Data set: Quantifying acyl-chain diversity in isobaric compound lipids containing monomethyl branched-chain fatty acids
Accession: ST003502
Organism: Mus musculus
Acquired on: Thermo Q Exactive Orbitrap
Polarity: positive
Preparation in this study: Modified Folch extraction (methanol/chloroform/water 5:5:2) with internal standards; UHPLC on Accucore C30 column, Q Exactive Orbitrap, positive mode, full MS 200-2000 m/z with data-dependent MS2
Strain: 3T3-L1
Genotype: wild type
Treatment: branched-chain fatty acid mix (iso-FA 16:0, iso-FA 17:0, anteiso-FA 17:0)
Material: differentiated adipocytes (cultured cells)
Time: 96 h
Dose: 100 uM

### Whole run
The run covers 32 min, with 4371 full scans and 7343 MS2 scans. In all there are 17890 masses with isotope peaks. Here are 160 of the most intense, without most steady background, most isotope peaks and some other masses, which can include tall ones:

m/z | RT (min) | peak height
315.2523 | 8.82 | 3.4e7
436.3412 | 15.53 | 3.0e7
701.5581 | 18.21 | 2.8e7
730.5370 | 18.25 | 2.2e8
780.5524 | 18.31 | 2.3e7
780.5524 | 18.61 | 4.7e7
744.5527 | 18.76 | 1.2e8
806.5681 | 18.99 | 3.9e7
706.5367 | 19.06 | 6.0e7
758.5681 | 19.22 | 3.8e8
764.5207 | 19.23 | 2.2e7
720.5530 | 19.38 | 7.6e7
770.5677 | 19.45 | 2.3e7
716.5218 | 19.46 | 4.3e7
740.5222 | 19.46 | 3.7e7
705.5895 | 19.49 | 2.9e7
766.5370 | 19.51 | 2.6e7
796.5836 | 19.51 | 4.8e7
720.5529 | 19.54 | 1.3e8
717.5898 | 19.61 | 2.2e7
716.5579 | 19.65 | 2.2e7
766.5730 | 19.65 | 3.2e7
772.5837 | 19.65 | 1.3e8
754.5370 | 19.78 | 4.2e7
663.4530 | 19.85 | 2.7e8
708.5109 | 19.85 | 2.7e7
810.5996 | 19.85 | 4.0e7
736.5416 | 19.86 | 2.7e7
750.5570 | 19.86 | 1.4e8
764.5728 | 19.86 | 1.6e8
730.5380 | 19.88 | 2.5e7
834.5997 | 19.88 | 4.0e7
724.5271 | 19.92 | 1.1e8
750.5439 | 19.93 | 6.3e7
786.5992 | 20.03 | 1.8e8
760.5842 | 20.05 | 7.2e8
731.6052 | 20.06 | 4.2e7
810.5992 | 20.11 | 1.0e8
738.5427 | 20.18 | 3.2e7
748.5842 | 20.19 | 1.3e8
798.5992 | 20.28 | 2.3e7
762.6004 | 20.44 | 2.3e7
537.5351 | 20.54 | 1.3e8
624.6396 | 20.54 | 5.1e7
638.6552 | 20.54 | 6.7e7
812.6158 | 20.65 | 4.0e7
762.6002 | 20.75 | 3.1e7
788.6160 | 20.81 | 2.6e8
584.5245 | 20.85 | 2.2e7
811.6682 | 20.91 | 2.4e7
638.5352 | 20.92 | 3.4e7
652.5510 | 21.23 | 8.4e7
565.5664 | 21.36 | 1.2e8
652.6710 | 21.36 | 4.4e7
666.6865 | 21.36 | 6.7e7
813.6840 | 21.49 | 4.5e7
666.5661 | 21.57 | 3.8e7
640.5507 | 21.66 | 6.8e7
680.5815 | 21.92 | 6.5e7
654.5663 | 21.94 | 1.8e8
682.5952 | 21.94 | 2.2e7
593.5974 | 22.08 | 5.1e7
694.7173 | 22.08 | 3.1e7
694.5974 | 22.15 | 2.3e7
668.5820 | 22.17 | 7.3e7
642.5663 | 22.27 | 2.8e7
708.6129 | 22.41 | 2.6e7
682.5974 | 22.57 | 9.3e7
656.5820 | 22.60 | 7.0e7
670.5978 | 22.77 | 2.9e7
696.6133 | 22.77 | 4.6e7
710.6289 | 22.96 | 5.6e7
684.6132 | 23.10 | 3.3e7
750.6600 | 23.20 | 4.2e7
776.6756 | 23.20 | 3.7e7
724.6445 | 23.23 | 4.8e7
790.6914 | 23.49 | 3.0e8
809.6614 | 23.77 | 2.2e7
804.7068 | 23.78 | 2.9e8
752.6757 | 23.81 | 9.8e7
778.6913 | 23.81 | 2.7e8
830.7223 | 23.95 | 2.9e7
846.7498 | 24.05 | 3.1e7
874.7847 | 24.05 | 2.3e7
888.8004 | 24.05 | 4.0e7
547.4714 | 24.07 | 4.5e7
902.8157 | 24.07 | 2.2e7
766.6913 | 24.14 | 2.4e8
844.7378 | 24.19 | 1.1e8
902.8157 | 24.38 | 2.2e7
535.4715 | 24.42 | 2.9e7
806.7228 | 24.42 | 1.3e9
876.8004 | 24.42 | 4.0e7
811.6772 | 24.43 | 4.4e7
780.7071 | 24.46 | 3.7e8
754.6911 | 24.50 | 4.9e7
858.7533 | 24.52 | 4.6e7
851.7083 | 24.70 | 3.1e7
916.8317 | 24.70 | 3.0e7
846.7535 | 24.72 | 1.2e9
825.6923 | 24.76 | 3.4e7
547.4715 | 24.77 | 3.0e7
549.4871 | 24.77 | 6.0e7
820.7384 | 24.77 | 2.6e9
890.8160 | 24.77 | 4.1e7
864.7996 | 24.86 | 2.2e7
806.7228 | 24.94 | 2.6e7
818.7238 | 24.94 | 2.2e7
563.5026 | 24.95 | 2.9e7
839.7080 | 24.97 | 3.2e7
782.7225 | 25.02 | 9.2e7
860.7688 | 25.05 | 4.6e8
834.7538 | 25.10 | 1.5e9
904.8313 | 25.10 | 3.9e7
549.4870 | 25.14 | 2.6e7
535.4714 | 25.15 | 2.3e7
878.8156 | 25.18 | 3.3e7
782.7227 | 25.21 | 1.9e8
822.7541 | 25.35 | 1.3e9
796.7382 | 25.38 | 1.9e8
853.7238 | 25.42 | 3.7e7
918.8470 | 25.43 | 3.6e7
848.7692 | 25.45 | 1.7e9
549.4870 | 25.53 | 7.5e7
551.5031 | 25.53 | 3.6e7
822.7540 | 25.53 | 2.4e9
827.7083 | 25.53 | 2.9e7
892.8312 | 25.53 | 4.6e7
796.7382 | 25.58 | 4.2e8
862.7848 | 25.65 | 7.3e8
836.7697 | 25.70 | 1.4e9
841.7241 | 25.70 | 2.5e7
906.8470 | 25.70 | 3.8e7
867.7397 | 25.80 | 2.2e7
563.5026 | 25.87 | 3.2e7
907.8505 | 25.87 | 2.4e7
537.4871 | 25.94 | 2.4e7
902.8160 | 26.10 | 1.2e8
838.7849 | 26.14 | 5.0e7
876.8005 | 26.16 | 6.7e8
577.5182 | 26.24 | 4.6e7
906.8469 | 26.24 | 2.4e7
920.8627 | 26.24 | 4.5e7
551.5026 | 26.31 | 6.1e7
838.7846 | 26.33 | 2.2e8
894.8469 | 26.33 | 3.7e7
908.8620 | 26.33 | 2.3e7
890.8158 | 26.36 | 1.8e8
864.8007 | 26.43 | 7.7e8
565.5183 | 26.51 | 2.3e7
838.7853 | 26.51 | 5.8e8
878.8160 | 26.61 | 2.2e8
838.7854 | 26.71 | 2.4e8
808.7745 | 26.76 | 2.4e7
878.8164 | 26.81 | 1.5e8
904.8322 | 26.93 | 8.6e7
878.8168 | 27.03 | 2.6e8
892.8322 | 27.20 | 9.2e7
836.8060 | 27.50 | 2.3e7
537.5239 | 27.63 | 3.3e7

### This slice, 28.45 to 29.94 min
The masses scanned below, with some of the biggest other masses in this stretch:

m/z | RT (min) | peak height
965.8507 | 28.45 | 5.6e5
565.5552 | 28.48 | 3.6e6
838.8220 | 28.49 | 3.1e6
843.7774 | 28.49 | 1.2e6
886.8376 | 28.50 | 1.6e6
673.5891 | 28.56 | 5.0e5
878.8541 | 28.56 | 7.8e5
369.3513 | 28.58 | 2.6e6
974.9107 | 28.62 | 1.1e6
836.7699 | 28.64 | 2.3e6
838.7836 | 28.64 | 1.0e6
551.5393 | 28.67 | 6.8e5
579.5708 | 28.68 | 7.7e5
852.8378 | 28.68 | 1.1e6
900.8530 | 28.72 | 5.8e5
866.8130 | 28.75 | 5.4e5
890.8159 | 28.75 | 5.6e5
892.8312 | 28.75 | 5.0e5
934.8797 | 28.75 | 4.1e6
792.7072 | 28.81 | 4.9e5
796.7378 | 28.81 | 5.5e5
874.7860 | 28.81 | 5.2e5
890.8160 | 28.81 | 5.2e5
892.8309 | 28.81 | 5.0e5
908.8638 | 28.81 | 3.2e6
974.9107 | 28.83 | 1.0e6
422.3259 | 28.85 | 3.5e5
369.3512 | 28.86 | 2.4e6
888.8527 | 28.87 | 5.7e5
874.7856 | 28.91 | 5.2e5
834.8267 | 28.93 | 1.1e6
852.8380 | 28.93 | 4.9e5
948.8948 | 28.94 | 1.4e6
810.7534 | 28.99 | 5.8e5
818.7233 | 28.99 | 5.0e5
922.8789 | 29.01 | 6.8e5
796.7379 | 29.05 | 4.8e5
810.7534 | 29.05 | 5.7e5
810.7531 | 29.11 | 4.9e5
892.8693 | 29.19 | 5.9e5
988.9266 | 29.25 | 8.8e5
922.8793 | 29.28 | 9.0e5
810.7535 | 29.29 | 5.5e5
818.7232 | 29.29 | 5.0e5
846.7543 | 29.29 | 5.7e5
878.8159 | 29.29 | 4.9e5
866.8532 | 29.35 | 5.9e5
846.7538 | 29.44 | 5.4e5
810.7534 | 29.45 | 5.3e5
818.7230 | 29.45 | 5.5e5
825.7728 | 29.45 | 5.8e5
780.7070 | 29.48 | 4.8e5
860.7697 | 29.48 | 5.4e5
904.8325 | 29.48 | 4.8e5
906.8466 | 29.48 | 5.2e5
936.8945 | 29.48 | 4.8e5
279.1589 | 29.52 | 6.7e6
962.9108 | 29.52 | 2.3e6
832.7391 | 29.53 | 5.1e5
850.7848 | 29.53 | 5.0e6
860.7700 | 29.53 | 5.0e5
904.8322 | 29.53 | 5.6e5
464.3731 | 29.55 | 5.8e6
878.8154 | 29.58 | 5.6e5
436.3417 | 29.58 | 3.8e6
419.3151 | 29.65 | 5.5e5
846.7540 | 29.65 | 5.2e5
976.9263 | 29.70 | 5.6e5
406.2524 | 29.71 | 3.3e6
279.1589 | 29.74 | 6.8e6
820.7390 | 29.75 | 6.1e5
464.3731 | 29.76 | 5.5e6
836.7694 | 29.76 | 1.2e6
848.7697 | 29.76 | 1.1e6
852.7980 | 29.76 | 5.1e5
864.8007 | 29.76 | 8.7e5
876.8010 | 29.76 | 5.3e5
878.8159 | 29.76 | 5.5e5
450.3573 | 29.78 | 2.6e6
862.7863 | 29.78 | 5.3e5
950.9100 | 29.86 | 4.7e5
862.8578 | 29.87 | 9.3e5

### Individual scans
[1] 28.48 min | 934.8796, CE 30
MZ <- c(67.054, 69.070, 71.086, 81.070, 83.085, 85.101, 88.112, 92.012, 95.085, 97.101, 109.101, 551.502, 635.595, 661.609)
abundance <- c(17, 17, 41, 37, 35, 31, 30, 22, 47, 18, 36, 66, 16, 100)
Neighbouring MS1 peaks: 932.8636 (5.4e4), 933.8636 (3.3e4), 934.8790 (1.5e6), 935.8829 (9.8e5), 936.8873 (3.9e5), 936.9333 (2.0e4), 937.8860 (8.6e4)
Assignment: The ion is C59H116NO6+. Likely class: Glycerolipids.
Peaks: 67.054 C5H7+; 69.070 C5H9+; 71.086 C5H11+; 81.070 C6H9+; 83.085 C6H11+; 85.101 C6H13+; 95.085 C7H11+; 97.101 C7H13+; 109.101 C8H13+; 551.502 C35H67O4+; 635.595 C41H79O4+

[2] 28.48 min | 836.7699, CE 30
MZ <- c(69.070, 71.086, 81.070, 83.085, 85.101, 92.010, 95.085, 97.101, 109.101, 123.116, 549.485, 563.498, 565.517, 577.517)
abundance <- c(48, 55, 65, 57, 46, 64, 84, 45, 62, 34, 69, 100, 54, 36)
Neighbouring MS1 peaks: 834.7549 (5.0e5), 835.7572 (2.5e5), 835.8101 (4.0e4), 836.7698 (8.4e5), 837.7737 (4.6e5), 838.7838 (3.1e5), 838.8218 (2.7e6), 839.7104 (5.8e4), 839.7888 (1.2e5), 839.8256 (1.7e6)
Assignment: The ion is C52H102NO6+. Likely class: Glycerolipids.
Peaks: 69.070 C5H9+; 71.086 C5H11+; 81.070 C6H9+; 83.085 C6H11+; 85.101 C6H13+; 95.085 C7H11+; 97.101 C7H13+; 109.101 C8H13+; 123.116 C9H15+; 549.485 C35H65O4+; 565.517 C36H69O4+; 577.517 C37H69O4+

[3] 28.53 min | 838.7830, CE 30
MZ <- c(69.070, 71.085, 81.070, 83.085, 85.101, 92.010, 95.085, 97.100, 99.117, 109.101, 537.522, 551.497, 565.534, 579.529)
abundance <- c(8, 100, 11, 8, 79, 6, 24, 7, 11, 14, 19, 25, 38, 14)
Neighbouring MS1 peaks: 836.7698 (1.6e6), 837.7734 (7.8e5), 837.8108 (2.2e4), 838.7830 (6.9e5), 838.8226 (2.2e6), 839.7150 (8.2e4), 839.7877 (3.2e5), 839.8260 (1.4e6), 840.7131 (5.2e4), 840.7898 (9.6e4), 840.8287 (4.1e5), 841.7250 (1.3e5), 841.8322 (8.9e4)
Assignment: Best ion formula, uncertain: C52H104NO6+. The spectrum may be mixed.
Peaks: 69.070 C5H9+; 71.085 C5H11+; 81.070 C6H9+; 83.085 C6H11+; 85.101 C6H13+; 95.085 C7H11+; 97.100 C7H13+; 99.117 C7H15+; 109.101 C8H13+; 537.522 C35H69O3+

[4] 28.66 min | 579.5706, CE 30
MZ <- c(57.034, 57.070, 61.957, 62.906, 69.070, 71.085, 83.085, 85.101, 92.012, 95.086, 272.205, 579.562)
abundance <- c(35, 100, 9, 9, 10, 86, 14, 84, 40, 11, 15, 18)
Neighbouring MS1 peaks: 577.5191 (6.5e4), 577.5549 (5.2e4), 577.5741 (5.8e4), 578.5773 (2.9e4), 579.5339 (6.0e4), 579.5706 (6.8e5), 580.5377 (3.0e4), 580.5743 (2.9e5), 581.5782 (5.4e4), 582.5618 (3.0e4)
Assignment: Best formula C38H74O3 as [M+H]+; not identified further.
Peaks: 57.034 C3H5O+; 57.070 C4H9+; 69.070 C5H9+; 71.085 C5H11+; 83.085 C6H11+; 85.101 C6H13+; 95.086 C7H11+

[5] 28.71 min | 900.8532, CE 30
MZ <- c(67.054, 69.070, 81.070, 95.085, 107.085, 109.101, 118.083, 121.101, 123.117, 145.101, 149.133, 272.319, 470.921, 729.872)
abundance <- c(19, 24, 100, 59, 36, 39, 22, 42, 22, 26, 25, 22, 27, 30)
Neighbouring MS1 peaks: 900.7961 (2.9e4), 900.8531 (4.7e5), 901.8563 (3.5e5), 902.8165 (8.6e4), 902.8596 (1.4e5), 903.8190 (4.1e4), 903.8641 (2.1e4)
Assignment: Small ions: 149.133 C11H17+, 145.101 C11H13+, 123.117 C9H15+, 121.101 C9H13+, 109.101 C8H13+, 107.085 C8H11+, 95.085 C7H11+, 81.070 C6H9+, 69.070 C5H9+, 67.054 C5H7+. No formula scored well. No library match.

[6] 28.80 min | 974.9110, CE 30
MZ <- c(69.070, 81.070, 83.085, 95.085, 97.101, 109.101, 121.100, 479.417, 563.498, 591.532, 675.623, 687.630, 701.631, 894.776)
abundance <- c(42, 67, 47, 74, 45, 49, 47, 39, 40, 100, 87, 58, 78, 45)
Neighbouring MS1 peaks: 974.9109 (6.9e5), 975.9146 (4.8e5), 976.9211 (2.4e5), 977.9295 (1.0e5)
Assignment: The ion is C62H120NO6+. Likely class: Glycerolipids.
Peaks: 69.070 C5H9+; 81.070 C6H9+; 83.085 C6H11+; 95.085 C7H11+; 97.101 C7H13+; 109.101 C8H13+; 121.100 C9H13+; 591.532 C38H71O4+; 701.631 C45H83NO4+•

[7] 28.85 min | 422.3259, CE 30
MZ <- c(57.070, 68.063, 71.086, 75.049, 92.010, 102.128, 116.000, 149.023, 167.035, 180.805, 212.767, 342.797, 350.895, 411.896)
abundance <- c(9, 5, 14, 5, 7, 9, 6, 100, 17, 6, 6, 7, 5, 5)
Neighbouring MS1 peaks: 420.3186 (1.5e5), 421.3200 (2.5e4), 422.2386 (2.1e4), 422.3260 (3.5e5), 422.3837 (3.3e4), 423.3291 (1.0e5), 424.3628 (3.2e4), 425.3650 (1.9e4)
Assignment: Small ions: 102.128 C6H16N+, 71.086 C5H11+, 57.070 C4H9+. No formula scored well. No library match.

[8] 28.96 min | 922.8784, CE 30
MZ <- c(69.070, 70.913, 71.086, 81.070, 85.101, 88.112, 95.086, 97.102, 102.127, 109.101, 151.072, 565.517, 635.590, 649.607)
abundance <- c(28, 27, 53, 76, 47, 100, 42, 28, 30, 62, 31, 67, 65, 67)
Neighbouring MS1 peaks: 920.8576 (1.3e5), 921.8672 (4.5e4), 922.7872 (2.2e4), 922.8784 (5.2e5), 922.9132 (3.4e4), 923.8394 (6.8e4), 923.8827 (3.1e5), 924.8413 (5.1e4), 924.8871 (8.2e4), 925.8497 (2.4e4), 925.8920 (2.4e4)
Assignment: The ion is C58H116NO6+. Likely class: Glycerolipids.
Peaks: 69.070 C5H9+; 71.086 C5H11+; 81.070 C6H9+; 85.101 C6H13+; 95.086 C7H11+; 97.102 C7H13+; 109.101 C8H13+; 565.517 C36H69O4+

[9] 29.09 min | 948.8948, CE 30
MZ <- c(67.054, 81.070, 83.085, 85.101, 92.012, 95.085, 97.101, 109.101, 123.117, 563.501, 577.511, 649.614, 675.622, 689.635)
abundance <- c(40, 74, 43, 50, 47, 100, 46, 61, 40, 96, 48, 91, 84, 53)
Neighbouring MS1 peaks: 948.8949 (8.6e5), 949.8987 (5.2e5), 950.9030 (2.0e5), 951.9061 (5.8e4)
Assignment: The ion is C60H118NO6+. Likely class: Glycerolipids.
Peaks: 67.054 C5H7+; 81.070 C6H9+; 83.085 C6H11+; 85.101 C6H13+; 95.085 C7H11+; 97.101 C7H13+; 109.101 C8H13+; 123.117 C9H15+; 563.501 C36H67O4+

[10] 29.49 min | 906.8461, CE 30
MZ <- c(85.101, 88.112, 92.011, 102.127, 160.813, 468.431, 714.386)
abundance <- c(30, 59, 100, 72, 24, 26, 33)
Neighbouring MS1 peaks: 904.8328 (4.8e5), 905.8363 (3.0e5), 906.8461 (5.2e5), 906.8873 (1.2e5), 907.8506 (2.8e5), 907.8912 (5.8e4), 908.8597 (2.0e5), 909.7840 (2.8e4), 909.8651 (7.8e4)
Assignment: Best ion formula, uncertain: C57H112NO6+.
Peaks: 85.101 C6H13+; 468.431 C33H56O+•

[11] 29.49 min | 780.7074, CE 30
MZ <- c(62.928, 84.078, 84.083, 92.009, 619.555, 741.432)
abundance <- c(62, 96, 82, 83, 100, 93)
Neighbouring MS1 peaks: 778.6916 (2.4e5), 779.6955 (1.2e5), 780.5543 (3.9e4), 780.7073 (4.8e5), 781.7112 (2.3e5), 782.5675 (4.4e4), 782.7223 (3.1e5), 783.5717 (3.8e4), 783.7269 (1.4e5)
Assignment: Best ion formula, uncertain: C48H94NO6+.

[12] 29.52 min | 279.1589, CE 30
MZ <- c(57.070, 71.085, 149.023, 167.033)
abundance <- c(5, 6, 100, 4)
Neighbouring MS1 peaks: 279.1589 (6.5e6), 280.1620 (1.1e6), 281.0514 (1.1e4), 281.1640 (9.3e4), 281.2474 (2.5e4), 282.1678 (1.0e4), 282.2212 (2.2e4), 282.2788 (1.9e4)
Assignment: Tentatively MEHP, CCCCC(CC)COC(=O)c1ccccc1C(=O)O (C16H22O4, [M+H]+). Likely class: Benzene and substituted derivatives.
Peaks: 57.070 C4H9+; 71.085 C5H11+; 149.023 C8H5O3+; 167.033 C8H7O4+
Structure candidates for C16H22O4 [M+H]+, most likely first: MEHP, CCCCC(CC)COC(=O)c1ccccc1C(=O)O (0.67); Octyl hydrogen phthalate, CCCCCCCCOC(=O)c1ccccc1C(=O)O (0.04); none of these (0.29)

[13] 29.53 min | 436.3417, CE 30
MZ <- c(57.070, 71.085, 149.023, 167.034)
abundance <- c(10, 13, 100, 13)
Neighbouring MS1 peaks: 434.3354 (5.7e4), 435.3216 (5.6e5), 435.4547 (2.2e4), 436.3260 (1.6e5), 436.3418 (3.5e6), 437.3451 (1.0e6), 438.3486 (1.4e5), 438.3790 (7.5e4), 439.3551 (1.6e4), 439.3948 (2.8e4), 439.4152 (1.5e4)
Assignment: C26H46NO4+; most likely C26H42O4 as [M+NH4]+. No structure assigned. Likely class: Benzene and substituted derivatives.
Peaks: 57.070 C4H9+; 71.085 C5H11+; 149.023 C8H5O3+; 167.034 C8H7O4+
Structure candidates for C26H42O4 [M+NH4]+, most likely first: Dinonyl phthalate, CCCCCCCCCOC(=O)c1ccccc1C(=O)OCCCCCCCCC (0.11); Octyl decyl phthalate, CCCCCCCCCCOC(=O)c1ccccc1C(=O)OCCCCCCCC (0.05); 1-O-heptyl 2-O-undecyl benzene-1,2-dicarboxylate, CCCCCCCCCCCOC(=O)c1ccccc1C(=O)OCCCCCCC (0.04); bis(2-ethylheptyl) benzene-1,2-dicarboxylate, CCCCCC(CC)COC(=O)c1ccccc1C(=O)OCC(CC)CCCCC (0.03); none of these (0.77)

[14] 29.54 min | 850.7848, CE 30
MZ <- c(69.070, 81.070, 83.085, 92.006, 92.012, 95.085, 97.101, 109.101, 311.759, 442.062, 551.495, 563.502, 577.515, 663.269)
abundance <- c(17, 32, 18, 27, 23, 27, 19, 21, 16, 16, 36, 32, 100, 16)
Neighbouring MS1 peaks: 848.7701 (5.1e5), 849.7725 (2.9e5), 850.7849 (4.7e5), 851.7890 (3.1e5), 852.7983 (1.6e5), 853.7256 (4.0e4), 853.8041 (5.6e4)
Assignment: The ion is C53H104NO6+.

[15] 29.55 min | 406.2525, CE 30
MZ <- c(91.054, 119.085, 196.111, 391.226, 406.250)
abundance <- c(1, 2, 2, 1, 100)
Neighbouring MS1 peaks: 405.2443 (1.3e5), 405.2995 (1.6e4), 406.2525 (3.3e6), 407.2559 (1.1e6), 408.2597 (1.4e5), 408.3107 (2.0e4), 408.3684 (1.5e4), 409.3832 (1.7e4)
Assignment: Tentatively diAMS, CC(C)(c1ccccc1)c1ccc(Nc2ccc(C(C)(C)c3ccccc3)cc2)cc1 (C30H31N, [M+H]+). Likely class: Benzene and substituted derivatives.
Peaks: 91.054 C7H7+; 119.085 C9H11+; 196.111 C14H14N+; 406.250 C30H32N+ precursor
Structure candidates for C30H31N [M+H]+, most likely first: diAMS, CC(C)(c1ccccc1)c1ccc(Nc2ccc(C(C)(C)c3ccccc3)cc2)cc1 (0.68); none of these (0.32)

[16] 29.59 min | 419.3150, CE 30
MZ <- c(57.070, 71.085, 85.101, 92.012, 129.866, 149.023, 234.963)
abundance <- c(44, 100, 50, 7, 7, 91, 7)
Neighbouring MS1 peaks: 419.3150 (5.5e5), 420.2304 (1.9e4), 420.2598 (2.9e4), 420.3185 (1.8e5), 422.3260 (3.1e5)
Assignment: C26H43O4+; most likely C26H42O4 as [M+H]+. No structure assigned. Likely class: Benzene and substituted derivatives.
Peaks: 57.070 C4H9+; 71.085 C5H11+; 85.101 C6H13+; 149.023 C8H5O3+

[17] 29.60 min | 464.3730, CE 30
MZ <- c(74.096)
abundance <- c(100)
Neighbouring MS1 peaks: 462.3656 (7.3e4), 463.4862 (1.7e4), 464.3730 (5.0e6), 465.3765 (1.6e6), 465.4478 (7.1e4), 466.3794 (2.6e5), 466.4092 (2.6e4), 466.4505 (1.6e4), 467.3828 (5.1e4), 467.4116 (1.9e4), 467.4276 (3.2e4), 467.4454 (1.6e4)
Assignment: Best ion formula, uncertain: C28H50NO4+.
Peaks: 74.096 C4H12N+

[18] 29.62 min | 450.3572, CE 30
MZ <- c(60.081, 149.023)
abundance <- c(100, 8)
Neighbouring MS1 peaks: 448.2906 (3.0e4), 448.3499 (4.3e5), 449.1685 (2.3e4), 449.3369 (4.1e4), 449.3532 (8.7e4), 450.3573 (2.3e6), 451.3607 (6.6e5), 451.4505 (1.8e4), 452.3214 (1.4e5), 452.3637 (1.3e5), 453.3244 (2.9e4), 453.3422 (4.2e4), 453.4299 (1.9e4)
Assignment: The ion is C27H48NO4+. A better scan would help confirm this.
Peaks: 60.081 C3H10N+; 149.023 C8H5O3+

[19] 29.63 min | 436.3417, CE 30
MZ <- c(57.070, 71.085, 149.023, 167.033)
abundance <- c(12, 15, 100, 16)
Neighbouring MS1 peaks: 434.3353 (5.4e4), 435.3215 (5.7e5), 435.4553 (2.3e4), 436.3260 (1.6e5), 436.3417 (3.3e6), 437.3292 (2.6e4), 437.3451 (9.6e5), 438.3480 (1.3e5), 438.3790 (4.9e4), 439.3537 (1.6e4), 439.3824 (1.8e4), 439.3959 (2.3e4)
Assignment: C26H46NO4+; most likely C26H42O4 as [M+NH4]+. No structure assigned. Likely class: Benzene and substituted derivatives.
Peaks: 57.070 C4H9+; 71.085 C5H11+; 149.023 C8H5O3+; 167.033 C8H7O4+
Structure candidates for C26H42O4 [M+NH4]+, most likely first: Dinonyl phthalate, CCCCCCCCCOC(=O)c1ccccc1C(=O)OCCCCCCCCC (0.11); Octyl decyl phthalate, CCCCCCCCCCOC(=O)c1ccccc1C(=O)OCCCCCCCC (0.05); 1-O-heptyl 2-O-undecyl benzene-1,2-dicarboxylate, CCCCCCCCCCCOC(=O)c1ccccc1C(=O)OCCCCCCC (0.04); bis(2-ethylheptyl) benzene-1,2-dicarboxylate, CCCCCC(CC)COC(=O)c1ccccc1C(=O)OCC(CC)CCCCC (0.03); none of these (0.77)

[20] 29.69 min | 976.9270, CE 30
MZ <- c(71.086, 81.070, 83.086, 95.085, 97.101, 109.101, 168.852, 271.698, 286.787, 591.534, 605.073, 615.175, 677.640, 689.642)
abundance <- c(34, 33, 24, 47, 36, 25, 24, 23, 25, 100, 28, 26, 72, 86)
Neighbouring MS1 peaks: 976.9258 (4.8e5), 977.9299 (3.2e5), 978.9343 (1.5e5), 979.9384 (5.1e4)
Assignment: [M+NH4]+ of TG 59:1, C62H118O6 (rule-based lipid annotation).
Peaks: 71.086 C5H11+; 81.070 C6H9+; 83.086 C6H11+; 95.085 C7H11+; 97.101 C7H13+; 109.101 C8H13+; 591.534 C38H71O4+; 677.640 C44H85O4+; 689.642 C45H85O4+

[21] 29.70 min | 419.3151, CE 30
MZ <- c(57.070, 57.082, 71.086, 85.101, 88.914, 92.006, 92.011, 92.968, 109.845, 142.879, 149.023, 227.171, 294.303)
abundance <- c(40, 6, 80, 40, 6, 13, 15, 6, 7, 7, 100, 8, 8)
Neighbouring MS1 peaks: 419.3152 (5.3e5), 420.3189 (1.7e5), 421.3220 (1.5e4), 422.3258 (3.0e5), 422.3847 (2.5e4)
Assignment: C26H43O4+; most likely C26H42O4 as [M+H]+. No structure assigned. Likely class: Benzene and substituted derivatives.
Peaks: 57.070 C4H9+; 71.086 C5H11+; 85.101 C6H13+; 149.023 C8H5O3+

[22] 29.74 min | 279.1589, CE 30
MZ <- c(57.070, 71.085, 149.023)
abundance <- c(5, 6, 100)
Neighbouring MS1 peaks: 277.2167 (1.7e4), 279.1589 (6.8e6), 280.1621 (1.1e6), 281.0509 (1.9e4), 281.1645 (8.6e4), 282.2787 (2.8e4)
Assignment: Tentatively MEHP, CCCCC(CC)COC(=O)c1ccccc1C(=O)O (C16H22O4, [M+H]+). Likely class: Benzene and substituted derivatives.
Peaks: 57.070 C4H9+; 71.085 C5H11+; 149.023 C8H5O3+
Structure candidates for C16H22O4 [M+H]+, most likely first: MEHP, CCCCC(CC)COC(=O)c1ccccc1C(=O)O (0.66); Octyl hydrogen phthalate, CCCCCCCCOC(=O)c1ccccc1C(=O)O (0.04); none of these (0.30)

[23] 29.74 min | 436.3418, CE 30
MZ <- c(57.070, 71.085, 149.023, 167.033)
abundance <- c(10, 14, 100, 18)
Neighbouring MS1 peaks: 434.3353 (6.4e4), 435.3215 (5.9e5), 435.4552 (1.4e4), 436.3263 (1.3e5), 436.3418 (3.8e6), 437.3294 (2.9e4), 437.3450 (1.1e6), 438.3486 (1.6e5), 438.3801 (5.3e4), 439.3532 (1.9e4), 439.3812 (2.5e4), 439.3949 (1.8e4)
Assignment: C26H46NO4+; most likely C26H42O4 as [M+NH4]+. No structure assigned. Likely class: Benzene and substituted derivatives.
Peaks: 57.070 C4H9+; 71.085 C5H11+; 149.023 C8H5O3+; 167.033 C8H7O4+
Structure candidates for C26H42O4 [M+NH4]+, most likely first: Dinonyl phthalate, CCCCCCCCCOC(=O)c1ccccc1C(=O)OCCCCCCCCC (0.11); Octyl decyl phthalate, CCCCCCCCCCOC(=O)c1ccccc1C(=O)OCCCCCCCC (0.05); 1-O-heptyl 2-O-undecyl benzene-1,2-dicarboxylate, CCCCCCCCCCCOC(=O)c1ccccc1C(=O)OCCCCCCC (0.04); bis(2-ethylheptyl) benzene-1,2-dicarboxylate, CCCCCC(CC)COC(=O)c1ccccc1C(=O)OCC(CC)CCCCC (0.03); none of these (0.77)

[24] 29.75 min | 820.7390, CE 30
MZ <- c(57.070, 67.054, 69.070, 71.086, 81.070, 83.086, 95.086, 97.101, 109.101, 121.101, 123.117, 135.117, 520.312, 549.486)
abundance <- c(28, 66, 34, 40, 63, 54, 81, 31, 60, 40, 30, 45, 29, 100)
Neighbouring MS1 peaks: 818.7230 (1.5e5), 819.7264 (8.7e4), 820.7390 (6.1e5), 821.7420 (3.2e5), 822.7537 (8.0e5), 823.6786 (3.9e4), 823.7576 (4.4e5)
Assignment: C51H98NO6+; most likely C51H94O6 as [M+NH4]+. No structure assigned. Likely class: Glycerolipids.
Peaks: 57.070 C4H9+; 67.054 C5H7+; 69.070 C5H9+; 71.086 C5H11+; 81.070 C6H9+; 83.086 C6H11+; 95.086 C7H11+; 97.101 C7H13+; 109.101 C8H13+; 121.101 C9H13+; 123.117 C9H15+; 135.117 C10H15+; 549.486 C35H65O4+

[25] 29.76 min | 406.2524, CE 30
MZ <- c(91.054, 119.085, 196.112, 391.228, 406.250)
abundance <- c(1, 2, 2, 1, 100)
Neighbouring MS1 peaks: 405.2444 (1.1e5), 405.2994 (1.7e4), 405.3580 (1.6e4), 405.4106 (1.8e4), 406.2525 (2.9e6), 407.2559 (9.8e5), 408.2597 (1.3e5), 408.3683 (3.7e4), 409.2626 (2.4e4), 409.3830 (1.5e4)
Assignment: Likely diAMS, CC(C)(c1ccccc1)c1ccc(Nc2ccc(C(C)(C)c3ccccc3)cc2)cc1 (C30H31N, [M+H]+). Likely class: Benzene and substituted derivatives.
Peaks: 91.054 C7H7+; 119.085 C9H11+ from *C(C)(C)c1ccccc1; 196.112 C14H14N+; 391.228 C29H29N+•; 406.250 C30H32N+ precursor
Structure candidates for C30H31N [M+H]+, most likely first: diAMS, CC(C)(c1ccccc1)c1ccc(Nc2ccc(C(C)(C)c3ccccc3)cc2)cc1 (0.85); none of these (0.15)

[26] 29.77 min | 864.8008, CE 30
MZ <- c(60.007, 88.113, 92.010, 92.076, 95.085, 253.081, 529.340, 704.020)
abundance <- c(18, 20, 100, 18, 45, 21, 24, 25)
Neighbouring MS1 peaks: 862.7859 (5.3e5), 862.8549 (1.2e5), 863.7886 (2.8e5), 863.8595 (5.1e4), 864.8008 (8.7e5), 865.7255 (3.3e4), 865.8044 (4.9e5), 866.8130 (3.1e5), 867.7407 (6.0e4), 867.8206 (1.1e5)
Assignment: Best ion formula, uncertain: C54H106NO6+.
Peaks: 95.085 C7H11+

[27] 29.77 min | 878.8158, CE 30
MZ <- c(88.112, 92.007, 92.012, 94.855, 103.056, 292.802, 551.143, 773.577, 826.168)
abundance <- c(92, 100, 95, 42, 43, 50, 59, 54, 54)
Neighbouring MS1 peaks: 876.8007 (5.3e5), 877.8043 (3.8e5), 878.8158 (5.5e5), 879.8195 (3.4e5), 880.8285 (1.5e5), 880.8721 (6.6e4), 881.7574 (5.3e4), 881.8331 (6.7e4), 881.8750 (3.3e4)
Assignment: Best ion formula, uncertain: C55H108NO6+. Much of the strong signal is not assigned to this ion.

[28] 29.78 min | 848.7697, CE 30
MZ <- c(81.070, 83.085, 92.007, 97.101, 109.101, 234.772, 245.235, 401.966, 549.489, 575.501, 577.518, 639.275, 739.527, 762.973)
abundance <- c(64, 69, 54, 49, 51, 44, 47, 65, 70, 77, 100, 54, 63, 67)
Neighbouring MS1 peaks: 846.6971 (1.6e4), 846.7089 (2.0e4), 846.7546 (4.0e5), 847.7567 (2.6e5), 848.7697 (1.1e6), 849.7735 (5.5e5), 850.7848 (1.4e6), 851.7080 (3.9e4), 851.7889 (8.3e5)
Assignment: The ion is C53H102NO6+.

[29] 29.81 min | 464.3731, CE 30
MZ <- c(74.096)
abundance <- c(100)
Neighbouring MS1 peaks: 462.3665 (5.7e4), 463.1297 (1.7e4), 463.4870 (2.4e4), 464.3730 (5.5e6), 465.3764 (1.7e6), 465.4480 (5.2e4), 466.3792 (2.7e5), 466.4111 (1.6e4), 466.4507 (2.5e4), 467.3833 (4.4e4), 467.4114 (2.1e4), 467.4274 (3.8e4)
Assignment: Best ion formula, uncertain: C28H50NO4+.
Peaks: 74.096 C4H12N+

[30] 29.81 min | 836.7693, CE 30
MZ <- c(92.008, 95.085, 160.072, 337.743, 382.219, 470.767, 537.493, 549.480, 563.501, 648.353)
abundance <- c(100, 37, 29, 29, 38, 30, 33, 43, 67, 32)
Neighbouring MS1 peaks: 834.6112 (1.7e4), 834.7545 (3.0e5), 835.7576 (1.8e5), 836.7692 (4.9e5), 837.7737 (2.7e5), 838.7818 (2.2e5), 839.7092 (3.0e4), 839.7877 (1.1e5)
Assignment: Best ion formula, uncertain: C52H102NO6+.

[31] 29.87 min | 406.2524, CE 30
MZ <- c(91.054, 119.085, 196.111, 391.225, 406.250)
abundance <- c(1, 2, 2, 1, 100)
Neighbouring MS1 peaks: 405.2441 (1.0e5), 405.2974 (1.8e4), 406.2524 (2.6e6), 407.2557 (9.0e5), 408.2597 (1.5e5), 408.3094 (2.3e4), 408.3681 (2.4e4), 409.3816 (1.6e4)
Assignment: Likely diAMS, CC(C)(c1ccccc1)c1ccc(Nc2ccc(C(C)(C)c3ccccc3)cc2)cc1 (C30H31N, [M+H]+). Likely class: Benzene and substituted derivatives.
Peaks: 91.054 C7H7+; 119.085 C9H11+ from *C(C)(C)c1ccccc1; 196.111 C14H14N+; 406.250 C30H32N+ precursor
Structure candidates for C30H31N [M+H]+, most likely first: diAMS, CC(C)(c1ccccc1)c1ccc(Nc2ccc(C(C)(C)c3ccccc3)cc2)cc1 (0.85); none of these (0.15)

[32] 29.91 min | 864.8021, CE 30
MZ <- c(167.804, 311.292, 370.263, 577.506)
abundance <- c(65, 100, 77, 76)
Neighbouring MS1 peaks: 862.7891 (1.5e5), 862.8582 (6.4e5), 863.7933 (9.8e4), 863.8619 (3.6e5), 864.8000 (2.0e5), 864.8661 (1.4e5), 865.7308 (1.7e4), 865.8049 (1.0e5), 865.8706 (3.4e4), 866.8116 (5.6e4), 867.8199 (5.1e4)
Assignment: The ion is C54H106NO6+. A better scan would help confirm this.

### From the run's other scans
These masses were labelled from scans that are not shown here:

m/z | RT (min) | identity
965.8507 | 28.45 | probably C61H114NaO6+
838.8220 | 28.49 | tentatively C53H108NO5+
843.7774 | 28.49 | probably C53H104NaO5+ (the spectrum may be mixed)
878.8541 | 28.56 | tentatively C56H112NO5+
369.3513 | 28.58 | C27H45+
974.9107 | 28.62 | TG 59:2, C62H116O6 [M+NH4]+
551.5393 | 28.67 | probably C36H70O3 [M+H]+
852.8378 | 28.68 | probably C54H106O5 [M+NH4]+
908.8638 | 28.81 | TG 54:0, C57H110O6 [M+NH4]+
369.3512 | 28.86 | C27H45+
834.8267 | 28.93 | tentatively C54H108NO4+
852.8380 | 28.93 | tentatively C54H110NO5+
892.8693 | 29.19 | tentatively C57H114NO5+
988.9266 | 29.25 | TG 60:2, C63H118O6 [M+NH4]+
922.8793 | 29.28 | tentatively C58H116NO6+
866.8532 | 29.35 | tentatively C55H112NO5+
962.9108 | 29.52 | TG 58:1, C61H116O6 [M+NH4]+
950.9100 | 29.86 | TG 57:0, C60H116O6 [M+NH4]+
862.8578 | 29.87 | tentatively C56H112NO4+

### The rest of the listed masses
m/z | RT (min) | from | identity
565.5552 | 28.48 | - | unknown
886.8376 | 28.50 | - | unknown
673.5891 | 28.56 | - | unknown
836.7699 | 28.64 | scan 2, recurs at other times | C52H102NO6+ (perhaps background, or a peak's tail)
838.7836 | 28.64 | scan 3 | tentatively C52H104NO6+ (the spectrum may be mixed)
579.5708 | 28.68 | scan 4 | probably C38H74O3 [M+H]+
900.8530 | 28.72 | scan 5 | unknown
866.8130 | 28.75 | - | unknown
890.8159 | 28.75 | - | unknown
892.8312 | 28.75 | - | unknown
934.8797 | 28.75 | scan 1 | C59H116NO6+
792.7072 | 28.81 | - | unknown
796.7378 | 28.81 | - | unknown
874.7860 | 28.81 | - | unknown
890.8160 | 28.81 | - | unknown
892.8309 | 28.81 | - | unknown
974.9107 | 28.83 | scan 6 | C62H120NO6+
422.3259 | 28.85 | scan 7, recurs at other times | unknown (perhaps background, or a peak's tail)
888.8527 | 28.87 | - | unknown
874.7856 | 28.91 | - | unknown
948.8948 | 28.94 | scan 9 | C60H118NO6+
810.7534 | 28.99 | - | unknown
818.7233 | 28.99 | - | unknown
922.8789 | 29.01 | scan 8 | C58H116NO6+
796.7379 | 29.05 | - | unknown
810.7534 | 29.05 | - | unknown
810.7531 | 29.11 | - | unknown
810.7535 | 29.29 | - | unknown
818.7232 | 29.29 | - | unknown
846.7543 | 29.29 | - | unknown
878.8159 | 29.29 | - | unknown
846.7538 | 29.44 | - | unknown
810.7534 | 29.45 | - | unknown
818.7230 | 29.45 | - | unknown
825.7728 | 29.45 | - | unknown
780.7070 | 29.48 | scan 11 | tentatively C48H94NO6+
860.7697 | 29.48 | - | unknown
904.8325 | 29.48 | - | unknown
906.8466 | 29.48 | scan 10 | tentatively C57H112NO6+
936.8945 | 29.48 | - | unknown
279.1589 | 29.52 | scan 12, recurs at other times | tentatively MEHP, C16H22O4 [M+H]+, usually a lab contaminant (perhaps background, or a peak's tail)
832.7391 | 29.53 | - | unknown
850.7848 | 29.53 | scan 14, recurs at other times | probably C53H104NO6+ (perhaps background, or a peak's tail)
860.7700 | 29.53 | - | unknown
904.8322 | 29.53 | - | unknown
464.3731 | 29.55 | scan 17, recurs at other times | tentatively C28H50NO4+ (perhaps background, or a peak's tail)
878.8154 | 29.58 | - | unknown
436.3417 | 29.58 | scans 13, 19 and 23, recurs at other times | probably C26H42O4 [M+NH4]+ (perhaps background, or a peak's tail)
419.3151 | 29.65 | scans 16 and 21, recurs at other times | probably C26H42O4 [M+H]+ (perhaps background, or a peak's tail)
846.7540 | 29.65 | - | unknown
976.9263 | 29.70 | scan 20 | TG 59:1, C62H118O6 [M+NH4]+
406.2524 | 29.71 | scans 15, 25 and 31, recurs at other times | likely diAMS, C30H31N [M+H]+, usually a lab contaminant (perhaps background, or a peak's tail)
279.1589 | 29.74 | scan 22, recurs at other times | tentatively MEHP, C16H22O4 [M+H]+, usually a lab contaminant (perhaps background, or a peak's tail)
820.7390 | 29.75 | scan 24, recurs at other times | probably C51H94O6 [M+NH4]+ (perhaps background, or a peak's tail)
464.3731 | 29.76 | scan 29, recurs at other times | tentatively C28H50NO4+ (perhaps background, or a peak's tail)
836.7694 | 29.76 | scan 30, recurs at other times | tentatively C52H102NO6+ (perhaps background, or a peak's tail)
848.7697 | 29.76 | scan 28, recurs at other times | probably C53H102NO6+ (perhaps background, or a peak's tail)
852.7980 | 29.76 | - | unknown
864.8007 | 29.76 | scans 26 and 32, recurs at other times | tentatively C54H106NO6+ (perhaps background, or a peak's tail)
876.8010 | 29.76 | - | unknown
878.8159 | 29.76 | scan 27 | tentatively C55H108NO6+ (the spectrum may be mixed)
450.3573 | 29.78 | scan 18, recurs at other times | probably C27H48NO4+ (perhaps background, or a peak's tail)
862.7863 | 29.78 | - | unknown